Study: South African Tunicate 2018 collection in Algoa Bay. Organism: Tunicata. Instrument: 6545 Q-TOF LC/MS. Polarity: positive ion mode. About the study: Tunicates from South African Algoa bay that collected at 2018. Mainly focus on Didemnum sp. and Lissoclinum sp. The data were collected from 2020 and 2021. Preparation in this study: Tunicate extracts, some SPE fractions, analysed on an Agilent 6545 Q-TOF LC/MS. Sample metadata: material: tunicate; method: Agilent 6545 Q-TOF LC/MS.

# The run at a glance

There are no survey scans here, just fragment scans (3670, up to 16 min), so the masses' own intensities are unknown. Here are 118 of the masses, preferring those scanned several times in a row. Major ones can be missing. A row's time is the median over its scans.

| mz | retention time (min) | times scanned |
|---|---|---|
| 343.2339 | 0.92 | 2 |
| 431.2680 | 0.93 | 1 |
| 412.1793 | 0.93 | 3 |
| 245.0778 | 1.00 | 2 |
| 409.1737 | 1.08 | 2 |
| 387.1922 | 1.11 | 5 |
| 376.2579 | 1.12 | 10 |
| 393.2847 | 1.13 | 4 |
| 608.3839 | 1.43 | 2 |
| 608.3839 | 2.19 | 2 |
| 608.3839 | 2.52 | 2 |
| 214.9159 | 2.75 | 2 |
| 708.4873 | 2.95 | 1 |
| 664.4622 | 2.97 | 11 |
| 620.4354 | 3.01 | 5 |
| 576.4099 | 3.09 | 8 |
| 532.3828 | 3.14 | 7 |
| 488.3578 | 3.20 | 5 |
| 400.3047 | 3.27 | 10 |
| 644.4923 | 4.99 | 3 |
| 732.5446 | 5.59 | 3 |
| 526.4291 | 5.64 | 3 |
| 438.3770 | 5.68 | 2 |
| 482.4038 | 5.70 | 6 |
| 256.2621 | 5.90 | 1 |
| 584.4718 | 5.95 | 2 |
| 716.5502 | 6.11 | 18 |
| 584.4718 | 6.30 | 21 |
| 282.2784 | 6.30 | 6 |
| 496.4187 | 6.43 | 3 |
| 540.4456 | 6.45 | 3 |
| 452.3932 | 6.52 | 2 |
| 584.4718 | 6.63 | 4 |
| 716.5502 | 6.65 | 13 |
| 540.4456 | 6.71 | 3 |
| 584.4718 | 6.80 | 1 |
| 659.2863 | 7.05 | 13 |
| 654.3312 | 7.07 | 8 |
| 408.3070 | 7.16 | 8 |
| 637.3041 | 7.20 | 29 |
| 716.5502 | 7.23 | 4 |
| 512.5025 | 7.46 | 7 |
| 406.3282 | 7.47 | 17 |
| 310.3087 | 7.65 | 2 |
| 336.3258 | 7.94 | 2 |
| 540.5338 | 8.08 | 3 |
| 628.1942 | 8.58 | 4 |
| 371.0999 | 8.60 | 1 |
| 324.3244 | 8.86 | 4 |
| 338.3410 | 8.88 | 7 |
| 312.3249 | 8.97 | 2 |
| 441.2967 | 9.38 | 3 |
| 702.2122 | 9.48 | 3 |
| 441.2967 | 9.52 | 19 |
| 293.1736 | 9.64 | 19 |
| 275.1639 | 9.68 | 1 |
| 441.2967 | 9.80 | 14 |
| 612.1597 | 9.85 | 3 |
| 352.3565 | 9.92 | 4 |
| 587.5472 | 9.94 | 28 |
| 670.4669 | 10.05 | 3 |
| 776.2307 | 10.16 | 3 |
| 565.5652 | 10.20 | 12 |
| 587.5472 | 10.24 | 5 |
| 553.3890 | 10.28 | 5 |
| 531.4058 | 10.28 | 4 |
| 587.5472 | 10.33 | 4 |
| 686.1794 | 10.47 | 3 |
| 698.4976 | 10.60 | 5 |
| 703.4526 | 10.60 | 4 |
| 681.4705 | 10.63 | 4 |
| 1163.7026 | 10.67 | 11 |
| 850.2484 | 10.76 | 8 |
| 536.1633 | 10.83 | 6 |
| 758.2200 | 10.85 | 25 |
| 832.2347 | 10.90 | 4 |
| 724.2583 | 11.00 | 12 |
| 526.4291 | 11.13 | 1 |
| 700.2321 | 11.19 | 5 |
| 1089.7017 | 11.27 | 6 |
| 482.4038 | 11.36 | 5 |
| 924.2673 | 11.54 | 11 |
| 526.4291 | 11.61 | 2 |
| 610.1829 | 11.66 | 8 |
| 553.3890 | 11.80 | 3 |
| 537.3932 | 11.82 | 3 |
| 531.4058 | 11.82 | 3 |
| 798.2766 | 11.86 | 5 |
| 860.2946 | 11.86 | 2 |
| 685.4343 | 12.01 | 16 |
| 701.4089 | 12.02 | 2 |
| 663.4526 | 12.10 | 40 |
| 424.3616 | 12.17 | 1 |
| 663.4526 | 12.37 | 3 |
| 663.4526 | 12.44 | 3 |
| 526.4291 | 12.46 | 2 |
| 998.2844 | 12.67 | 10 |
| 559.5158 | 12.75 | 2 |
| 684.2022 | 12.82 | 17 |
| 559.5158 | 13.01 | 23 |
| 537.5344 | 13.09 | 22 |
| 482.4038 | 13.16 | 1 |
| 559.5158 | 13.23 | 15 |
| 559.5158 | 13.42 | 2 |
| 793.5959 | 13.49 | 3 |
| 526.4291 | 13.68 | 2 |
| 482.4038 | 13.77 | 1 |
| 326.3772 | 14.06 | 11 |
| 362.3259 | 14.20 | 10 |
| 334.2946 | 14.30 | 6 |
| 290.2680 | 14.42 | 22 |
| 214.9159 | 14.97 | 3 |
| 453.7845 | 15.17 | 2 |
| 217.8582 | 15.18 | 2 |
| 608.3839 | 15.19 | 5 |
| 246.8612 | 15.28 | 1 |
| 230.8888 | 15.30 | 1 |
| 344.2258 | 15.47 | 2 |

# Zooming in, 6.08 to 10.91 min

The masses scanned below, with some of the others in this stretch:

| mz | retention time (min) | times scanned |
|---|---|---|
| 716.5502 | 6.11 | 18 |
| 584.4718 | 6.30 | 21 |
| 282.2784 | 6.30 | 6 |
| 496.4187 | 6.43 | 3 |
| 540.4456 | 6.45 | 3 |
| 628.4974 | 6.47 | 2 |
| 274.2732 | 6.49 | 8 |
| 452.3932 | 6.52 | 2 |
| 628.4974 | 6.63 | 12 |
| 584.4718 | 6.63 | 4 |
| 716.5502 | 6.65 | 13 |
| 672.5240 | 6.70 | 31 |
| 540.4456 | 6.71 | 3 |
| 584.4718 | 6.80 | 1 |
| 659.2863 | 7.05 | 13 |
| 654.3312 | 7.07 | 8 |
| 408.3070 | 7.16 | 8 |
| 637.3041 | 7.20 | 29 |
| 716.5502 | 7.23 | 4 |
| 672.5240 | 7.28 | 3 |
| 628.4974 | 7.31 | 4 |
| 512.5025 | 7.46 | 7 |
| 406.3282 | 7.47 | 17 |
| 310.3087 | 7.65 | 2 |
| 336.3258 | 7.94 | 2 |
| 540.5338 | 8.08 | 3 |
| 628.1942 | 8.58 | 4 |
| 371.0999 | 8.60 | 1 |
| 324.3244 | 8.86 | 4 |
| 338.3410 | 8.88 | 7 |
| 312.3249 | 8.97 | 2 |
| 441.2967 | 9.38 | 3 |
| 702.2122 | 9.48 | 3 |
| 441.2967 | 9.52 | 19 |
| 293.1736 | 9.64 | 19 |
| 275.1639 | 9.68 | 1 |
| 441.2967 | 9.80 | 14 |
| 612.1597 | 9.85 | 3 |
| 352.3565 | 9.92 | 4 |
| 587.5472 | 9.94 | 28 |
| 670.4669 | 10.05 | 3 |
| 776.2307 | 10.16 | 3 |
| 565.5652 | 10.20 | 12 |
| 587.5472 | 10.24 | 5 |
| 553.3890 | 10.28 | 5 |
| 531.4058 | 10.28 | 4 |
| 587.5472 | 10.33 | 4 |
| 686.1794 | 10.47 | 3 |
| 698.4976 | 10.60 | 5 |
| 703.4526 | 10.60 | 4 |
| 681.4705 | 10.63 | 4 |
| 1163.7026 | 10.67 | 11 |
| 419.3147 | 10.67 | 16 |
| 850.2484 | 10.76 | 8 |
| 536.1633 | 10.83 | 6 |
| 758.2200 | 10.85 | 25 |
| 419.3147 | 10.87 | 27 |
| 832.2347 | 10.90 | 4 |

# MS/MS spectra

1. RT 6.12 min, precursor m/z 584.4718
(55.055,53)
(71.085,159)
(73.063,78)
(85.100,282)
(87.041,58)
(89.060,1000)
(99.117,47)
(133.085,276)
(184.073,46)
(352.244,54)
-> C30H66NO9+; most likely C30H62O9 as [M+NH4]+. No structure assigned. Class: Organooxygen compounds.
Peak formulas, by exact mass:
  133.085 C6H13O3+
  99.117 C7H15+
  89.060 C4H9O2+
  85.100 C6H13+
  71.085 C5H11+
  55.055 C4H7+
Possible structures for C30H62O9 [M+NH4]+ (probability):
  CCCCCCCCCCCCCCOCCOCCOCCOCCOCCOCCOCCOCCO, p=0.45
  not listed, p=0.55

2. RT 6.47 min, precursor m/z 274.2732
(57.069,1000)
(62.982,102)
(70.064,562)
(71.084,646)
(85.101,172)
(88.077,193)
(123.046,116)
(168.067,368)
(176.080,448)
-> The ion is C16H36NO2+. This scan alone may not settle the call.

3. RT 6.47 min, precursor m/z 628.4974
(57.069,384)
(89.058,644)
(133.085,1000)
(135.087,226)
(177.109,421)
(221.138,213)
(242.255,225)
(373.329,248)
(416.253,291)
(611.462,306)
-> Tentative composition C32H70NO10+.

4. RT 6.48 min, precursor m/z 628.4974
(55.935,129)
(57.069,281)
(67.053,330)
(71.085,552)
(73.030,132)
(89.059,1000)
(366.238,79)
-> C32H70NO10+; most likely C32H66O10 as [M+NH4]+. No structure assigned. Class: Organooxygen compounds.
Peak formulas, by exact mass:
  89.059 C4H9O2+
  71.085 C5H11+
  67.053 C5H7+
  57.069 C4H9+
Possible structures for C32H66O10 [M+NH4]+ (probability):
  CCCCCCCCCCCCCCOCCOCCOCCOCCOCCOCCOCCOCCOCCO, p=0.54
  CCCCCCCCCCCCOCCCCOCCOCCOCCOCCOCCOCCOCCOCCO, p=0.03
  not listed, p=0.43

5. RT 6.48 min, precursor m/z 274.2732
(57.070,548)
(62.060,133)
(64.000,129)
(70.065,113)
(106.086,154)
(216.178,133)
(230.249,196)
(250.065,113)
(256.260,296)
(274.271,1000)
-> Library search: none. Formula: undetermined. Small ions: 106.086 C4H12NO2+, 70.065 C4H8N+, 62.060 C2H8NO+, 57.070 C4H9+. Possible markers: 70.065 (proline immonium).

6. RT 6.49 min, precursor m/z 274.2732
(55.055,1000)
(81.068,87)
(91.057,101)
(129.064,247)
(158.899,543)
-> The ion is C16H36NO2+. This scan alone may not settle the call.
Peak formulas, by exact mass:
  55.055 C4H7+

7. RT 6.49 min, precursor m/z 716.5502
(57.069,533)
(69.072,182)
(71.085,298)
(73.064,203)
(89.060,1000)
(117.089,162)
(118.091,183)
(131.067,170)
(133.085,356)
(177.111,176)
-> Tentative composition C36H78NO12+. This scan alone may not settle the call.

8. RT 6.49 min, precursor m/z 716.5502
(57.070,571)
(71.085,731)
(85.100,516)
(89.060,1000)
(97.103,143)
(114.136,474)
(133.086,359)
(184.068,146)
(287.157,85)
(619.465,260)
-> Tentative composition C36H78NO12+.
Peak formulas, by exact mass:
  133.086 C6H13O3+
  89.060 C4H9O2+
  85.100 C6H13+
  71.085 C5H11+
  57.070 C4H9+

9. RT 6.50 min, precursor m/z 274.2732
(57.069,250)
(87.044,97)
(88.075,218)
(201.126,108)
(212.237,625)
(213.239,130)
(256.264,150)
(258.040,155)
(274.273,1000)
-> C16H36NO2+; most likely C16H35NO2 as [M+H]+. No structure assigned.
Peak formulas, by exact mass:
  274.273 precursor
  256.264 C16H34NO+
  212.237 C14H30N+
  88.075 C4H10NO+
  87.044 C4H7O2+
  57.069 C4H9+
Possible structures (probability):
  Lauryldiethanolamine, CCCCCCCCCCCCN(CCO)CCO as [M+H]+, p=0.10
  Palmitic acid, CCCCCCCCCCCCCCCC(=O)O as [M+NH4]+, p=0.08
  not listed, p=0.82

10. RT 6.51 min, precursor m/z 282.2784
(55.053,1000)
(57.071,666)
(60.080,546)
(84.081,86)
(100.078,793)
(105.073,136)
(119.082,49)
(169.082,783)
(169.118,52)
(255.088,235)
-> The ion is C18H36NO+.

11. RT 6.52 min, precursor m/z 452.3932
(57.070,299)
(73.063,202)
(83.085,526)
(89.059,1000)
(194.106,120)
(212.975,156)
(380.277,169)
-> Tentative composition C24H54NO6+.
Peak formulas, by exact mass:
  83.085 C6H11+
  57.070 C4H9+
Possible structures for C24H50O6 [M+NH4]+ (probability):
  CCCCCCCCCCCCCCOCCOCCOCCOCCOCCO, p=0.22
  not listed, p=0.78

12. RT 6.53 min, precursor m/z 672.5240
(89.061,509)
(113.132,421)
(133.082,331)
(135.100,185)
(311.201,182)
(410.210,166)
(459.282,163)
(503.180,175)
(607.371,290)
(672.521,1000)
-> Tentative composition C34H74NO11+.

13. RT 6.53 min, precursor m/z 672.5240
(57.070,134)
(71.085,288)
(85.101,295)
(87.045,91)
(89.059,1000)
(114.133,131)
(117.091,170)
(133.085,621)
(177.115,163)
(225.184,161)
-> Tentatively CCCCCCCCCCCCCCOCCOCCOCCOCCOCCOCCOCCOCCOCCOCCO or a related isomer (C34H70O11, [M+NH4]+). Class: Organooxygen compounds.
Peak formulas, by exact mass:
  225.184 C14H25O2+
  177.115 C11H15NO+•
  117.091 C6H13O2+
  89.059 C4H9O2+
  87.045 C4H7O2+
  85.101 C6H13+
  71.085 C5H11+
  57.070 C4H9+

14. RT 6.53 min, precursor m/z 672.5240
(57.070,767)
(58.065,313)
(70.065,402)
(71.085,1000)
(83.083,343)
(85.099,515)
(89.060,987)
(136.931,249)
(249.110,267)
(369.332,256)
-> The ion is C34H74NO11+. This scan alone may not settle the call.
Peak formulas, by exact mass:
  89.060 C4H9O2+
  71.085 C5H11+
  57.070 C4H9+

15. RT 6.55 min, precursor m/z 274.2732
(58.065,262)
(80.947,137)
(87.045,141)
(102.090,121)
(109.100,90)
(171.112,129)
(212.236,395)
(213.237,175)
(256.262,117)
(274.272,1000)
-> C16H36NO2+; most likely C16H35NO2 as [M+H]+. No structure assigned.

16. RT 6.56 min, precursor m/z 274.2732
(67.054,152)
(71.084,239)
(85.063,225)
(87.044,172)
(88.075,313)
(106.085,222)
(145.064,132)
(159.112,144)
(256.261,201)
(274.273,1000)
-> C16H36NO2+; most likely C16H35NO2 as [M+H]+. No structure assigned.

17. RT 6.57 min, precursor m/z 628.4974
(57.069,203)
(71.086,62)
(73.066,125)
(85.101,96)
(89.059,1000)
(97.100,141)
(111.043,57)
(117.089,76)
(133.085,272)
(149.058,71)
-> C32H70NO10+; most likely C32H66O10 as [M+NH4]+. No structure assigned. This scan alone may not settle the call.
Peak formulas, by exact mass:
  97.100 C7H13+
  89.059 C4H9O2+
  85.101 C6H13+
  71.086 C5H11+
  57.069 C4H9+

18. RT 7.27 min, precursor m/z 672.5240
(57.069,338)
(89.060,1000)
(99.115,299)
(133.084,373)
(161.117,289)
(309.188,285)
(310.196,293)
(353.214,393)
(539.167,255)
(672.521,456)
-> C34H74NO11+; most likely C34H70O11 as [M+NH4]+. No structure assigned.

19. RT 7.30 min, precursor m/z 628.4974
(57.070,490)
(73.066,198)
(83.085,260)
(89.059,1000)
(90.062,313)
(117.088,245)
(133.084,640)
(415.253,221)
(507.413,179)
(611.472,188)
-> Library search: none. Formula: undetermined. Mass differences fit NH3 to 611.472. Small ions: 89.059 C4H9O2+, 83.085 C6H11+, 57.070 C4H9+. Possible markers: 89.059 (polyethylene glycol unit).

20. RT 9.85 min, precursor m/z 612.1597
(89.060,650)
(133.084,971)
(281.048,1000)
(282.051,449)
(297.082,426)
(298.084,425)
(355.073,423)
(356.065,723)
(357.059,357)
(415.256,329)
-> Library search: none. Formula: undetermined. Small ions: 89.060 C4H9O2+. Possible markers: 89.060 (polyethylene glycol unit).

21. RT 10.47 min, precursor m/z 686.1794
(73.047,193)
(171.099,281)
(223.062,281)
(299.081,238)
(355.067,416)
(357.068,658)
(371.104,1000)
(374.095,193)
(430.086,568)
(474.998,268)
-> Reads as siloxane background ion. This scan alone may not settle the call.

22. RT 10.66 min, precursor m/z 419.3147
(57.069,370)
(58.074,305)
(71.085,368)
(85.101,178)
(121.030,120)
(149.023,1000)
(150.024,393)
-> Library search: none. Formula: undetermined. Small ions: 85.101 C6H13+, 71.085 C5H11+, 57.069 C4H9+.

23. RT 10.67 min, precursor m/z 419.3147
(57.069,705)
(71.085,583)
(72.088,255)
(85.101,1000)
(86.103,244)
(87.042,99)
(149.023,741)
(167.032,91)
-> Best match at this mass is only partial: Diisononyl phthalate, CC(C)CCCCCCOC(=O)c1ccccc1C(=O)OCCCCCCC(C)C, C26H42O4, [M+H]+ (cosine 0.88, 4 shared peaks). Formula candidates: C26H43O4+ 0.69. Top candidate: [M+H]+ of C26H42O4. If C26H43O4+: peaks explained: 149.023 C8H5O3+, 85.101 C6H13+, 71.085 C5H11+, 57.069 C4H9+.

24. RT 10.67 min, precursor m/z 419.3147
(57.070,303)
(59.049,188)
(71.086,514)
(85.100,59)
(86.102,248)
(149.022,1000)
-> The ion is C26H43O4+. This scan alone may not settle the call.

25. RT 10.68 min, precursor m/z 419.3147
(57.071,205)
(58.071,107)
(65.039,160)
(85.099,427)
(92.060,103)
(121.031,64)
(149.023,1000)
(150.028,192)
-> Tentatively Diisononyl phthalate, CC(C)CCCCCCOC(=O)c1ccccc1C(=O)OCCCCCCC(C)C or a related isomer (C26H42O4, [M+H]+). Class: Benzene and substituted derivatives. This scan alone may not settle the call.
Peak formulas, by exact mass:
  149.023 C8H5O3+
  65.039 C5H5+

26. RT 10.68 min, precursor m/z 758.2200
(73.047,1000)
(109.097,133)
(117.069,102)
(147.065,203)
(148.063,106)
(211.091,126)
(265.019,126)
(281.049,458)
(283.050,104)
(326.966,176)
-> Reads as siloxane background ion.

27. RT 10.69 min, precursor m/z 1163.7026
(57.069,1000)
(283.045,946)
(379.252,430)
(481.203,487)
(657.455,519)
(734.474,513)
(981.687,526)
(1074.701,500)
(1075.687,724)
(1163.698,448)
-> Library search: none. Formula: undetermined. Small ions: 57.069 C4H9+.

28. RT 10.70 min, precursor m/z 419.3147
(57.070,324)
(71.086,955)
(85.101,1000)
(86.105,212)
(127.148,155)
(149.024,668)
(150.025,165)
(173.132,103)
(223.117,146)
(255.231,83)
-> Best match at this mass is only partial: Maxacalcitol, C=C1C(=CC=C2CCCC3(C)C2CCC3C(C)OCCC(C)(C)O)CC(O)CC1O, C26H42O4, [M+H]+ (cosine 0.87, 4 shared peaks). Formula candidates: C26H43O4+ 0.86. Top candidate: [M+H]+ of C26H42O4. If C26H43O4+: assigned ions: 255.231 C16H31O2+, 173.132 C13H17+, 149.024 C8H5O3+, 127.148 C9H19+, 85.101 C6H13+, 71.086 C5H11+, 57.070 C4H9+.

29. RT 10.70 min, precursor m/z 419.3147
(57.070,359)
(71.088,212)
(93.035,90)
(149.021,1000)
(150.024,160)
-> The ion is C26H43O4+. This scan alone may not settle the call. Some main peaks are unassigned, so the spectrum may be mixed.

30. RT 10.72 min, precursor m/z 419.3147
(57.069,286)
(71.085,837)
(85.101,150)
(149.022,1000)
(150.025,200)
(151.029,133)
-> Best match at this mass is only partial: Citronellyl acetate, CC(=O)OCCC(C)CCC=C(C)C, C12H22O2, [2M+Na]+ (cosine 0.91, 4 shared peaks). Formula: undetermined. Small ions: 85.101 C6H13+, 71.085 C5H11+.

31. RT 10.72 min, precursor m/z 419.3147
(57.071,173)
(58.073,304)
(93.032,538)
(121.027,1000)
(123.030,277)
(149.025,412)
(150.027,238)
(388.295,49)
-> C26H43O4+; most likely C26H42O4 as [M+H]+. No structure assigned.

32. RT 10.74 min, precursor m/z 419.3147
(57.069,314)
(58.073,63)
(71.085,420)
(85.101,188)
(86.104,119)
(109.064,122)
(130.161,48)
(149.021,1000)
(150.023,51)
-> The ion is C26H43O4+. This scan alone may not settle the call.

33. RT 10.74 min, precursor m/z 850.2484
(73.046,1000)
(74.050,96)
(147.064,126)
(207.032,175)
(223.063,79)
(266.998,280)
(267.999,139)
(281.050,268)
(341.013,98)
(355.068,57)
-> Reads as siloxane background ion.

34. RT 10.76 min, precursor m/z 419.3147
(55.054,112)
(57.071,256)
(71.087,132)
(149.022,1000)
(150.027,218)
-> The ion is C26H43O4+. This scan alone may not settle the call.

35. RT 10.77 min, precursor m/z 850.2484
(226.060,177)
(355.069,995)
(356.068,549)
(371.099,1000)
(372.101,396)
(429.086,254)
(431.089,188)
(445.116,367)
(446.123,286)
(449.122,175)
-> Reads as siloxane background ion. This scan alone may not settle the call.

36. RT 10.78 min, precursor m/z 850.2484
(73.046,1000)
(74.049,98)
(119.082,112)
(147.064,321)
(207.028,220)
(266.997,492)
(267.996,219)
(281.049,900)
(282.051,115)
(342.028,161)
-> Reads as siloxane background ion.

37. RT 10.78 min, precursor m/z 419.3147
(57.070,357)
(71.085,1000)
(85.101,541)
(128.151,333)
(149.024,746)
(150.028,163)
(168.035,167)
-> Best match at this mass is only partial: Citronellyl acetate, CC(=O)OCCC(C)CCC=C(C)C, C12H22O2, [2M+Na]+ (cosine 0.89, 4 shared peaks). Formula candidates: C26H43O4+ 0.72. Top candidate: [M+H]+ of C26H42O4. If C26H43O4+: peaks explained: 149.024 C8H5O3+, 85.101 C6H13+, 71.085 C5H11+, 57.070 C4H9+.

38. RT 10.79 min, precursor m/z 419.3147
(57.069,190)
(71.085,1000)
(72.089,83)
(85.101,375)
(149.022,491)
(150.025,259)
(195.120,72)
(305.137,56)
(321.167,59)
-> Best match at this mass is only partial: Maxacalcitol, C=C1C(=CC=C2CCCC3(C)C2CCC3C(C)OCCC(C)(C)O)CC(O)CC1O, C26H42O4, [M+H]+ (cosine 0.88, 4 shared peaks). Formula candidates: C26H43O4+ 0.64. Top candidate: [M+H]+ of C26H42O4. If C26H43O4+: fragment formulas: 149.022 C8H5O3+, 85.101 C6H13+, 71.085 C5H11+.

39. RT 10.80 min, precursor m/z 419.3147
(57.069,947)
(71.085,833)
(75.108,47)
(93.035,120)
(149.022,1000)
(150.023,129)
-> C26H43O4+; most likely C26H42O4 as [M+H]+. No structure assigned. Class: Benzene and substituted derivatives. This scan alone may not settle the call.
Peak formulas, by exact mass:
  71.085 C5H11+
  57.069 C4H9+
Possible structures for C26H42O4 [M+H]+ (probability):
  Octyl decyl phthalate, CCCCCCCCCCOC(=O)c1ccccc1C(=O)OCCCCCCCC, p=0.11
  2-octadecoxycarbonylbenzoic acid, CCCCCCCCCCCCCCCCCCOC(=O)c1ccccc1C(=O)O, p=0.07
  Diisononyl phthalate, CC(C)CCCCCCOC(=O)c1ccccc1C(=O)OCCCCCCC(C)C, p=0.07
  1-O-heptyl 2-O-undecyl benzene-1,2-dicarboxylate, CCCCCCCCCCCOC(=O)c1ccccc1C(=O)OCCCCCCC, p=0.03
  not listed, p=0.72

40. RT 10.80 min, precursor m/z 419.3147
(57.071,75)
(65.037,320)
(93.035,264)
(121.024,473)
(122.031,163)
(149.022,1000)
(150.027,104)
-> The ion is C26H43O4+. This scan alone may not settle the call. Some main peaks are unassigned, so the spectrum may be mixed.

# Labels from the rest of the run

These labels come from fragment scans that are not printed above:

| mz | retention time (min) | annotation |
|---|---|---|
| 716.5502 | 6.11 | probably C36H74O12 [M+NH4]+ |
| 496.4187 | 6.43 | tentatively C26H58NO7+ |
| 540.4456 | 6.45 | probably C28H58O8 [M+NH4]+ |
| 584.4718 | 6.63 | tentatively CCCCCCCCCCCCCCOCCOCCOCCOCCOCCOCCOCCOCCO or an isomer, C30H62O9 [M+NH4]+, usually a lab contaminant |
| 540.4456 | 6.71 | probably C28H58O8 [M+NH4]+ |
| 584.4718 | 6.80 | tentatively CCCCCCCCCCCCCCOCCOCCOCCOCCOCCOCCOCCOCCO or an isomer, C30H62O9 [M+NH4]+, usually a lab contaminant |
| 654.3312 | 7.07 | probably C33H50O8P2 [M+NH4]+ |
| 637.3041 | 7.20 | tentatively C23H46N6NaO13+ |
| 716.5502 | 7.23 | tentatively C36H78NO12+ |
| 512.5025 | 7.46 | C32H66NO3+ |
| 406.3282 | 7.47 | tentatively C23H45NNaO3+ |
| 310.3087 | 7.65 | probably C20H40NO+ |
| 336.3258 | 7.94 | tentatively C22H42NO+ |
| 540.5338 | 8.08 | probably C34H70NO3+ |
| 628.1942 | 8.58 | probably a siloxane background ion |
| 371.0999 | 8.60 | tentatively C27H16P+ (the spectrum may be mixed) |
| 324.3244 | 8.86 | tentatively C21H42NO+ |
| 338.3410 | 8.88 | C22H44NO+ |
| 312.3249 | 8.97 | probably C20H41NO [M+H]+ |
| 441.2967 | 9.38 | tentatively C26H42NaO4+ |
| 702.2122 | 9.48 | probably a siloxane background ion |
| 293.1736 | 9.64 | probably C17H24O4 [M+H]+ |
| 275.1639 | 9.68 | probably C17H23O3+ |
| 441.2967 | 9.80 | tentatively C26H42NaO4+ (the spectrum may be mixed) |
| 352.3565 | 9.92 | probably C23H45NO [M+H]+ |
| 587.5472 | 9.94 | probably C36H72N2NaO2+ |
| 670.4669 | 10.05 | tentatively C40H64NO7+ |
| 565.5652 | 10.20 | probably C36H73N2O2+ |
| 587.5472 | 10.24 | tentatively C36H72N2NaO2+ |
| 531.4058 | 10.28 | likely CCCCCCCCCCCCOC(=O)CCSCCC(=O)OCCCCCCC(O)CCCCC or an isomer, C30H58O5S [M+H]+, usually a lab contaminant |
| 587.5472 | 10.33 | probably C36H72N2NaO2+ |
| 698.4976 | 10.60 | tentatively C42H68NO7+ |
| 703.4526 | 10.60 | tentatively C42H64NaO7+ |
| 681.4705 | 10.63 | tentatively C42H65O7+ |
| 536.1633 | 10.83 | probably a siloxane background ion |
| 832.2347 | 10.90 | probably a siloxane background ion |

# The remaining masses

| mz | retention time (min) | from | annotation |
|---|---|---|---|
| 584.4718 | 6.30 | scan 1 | probably C30H62O9 [M+NH4]+ |
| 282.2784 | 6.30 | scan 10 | probably C18H36NO+ |
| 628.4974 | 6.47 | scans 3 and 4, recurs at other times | probably C32H66O10 [M+NH4]+ (perhaps background, or a peak's tail) |
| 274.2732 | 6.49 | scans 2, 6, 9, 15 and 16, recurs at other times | probably C16H35NO2 [M+H]+ (perhaps background, or a peak's tail) |
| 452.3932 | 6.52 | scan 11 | tentatively C24H54NO6+ |
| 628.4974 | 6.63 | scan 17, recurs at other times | probably C32H66O10 [M+NH4]+ (perhaps background, or a peak's tail) |
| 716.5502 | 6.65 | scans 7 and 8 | tentatively C36H78NO12+ |
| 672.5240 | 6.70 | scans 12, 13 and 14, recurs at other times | tentatively CCCCCCCCCCCCCCOCCOCCOCCOCCOCCOCCOCCOCCOCCOCCO or an isomer, C34H70O11 [M+NH4]+, usually a lab contaminant (perhaps background, or a peak's tail) |
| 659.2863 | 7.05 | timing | probably [M+Na]+ of the molecule that gives 654.3312 (C33H50O8P2) |
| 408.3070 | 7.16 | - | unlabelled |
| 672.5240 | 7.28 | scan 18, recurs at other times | probably C34H70O11 [M+NH4]+ (perhaps background, or a peak's tail) |
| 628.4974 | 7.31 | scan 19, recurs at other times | unlabelled (perhaps background, or a peak's tail) |
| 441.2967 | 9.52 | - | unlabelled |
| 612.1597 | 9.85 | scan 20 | unlabelled |
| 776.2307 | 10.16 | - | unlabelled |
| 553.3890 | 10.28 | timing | probably [M+Na]+ of the molecule that gives 531.4058 (likely CCCCCCCCCCCCOC(=O)CCSCCC(=O)OCCCCCCC(O)CCCCC or an isomer), usually a lab contaminant |
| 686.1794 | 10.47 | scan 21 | probably a siloxane background ion |
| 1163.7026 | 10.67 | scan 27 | unlabelled |
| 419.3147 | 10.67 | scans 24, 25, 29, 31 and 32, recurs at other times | tentatively Diisononyl phthalate or an isomer, C26H42O4 [M+H]+, usually a lab contaminant (perhaps background, or a peak's tail) |
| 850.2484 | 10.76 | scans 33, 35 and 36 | probably a siloxane background ion |
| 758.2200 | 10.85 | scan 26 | probably a siloxane background ion |
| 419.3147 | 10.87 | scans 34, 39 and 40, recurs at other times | probably C26H42O4 [M+H]+ (perhaps background, or a peak's tail) |

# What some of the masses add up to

- At 7.07 min, 2 masses probably come from one molecule, C33H50O8P2: 654.3312 [M+NH4]+ and 659.2863 [M+Na]+.
- At 10.28 min, 2 masses probably come from one molecule, likely CCCCCCCCCCCCOC(=O)CCSCCC(=O)OCCCCCCC(O)CCCCC or an isomer (C30H58O5S), usually a lab contaminant: 531.4058 [M+H]+ and 553.3890 [M+Na]+.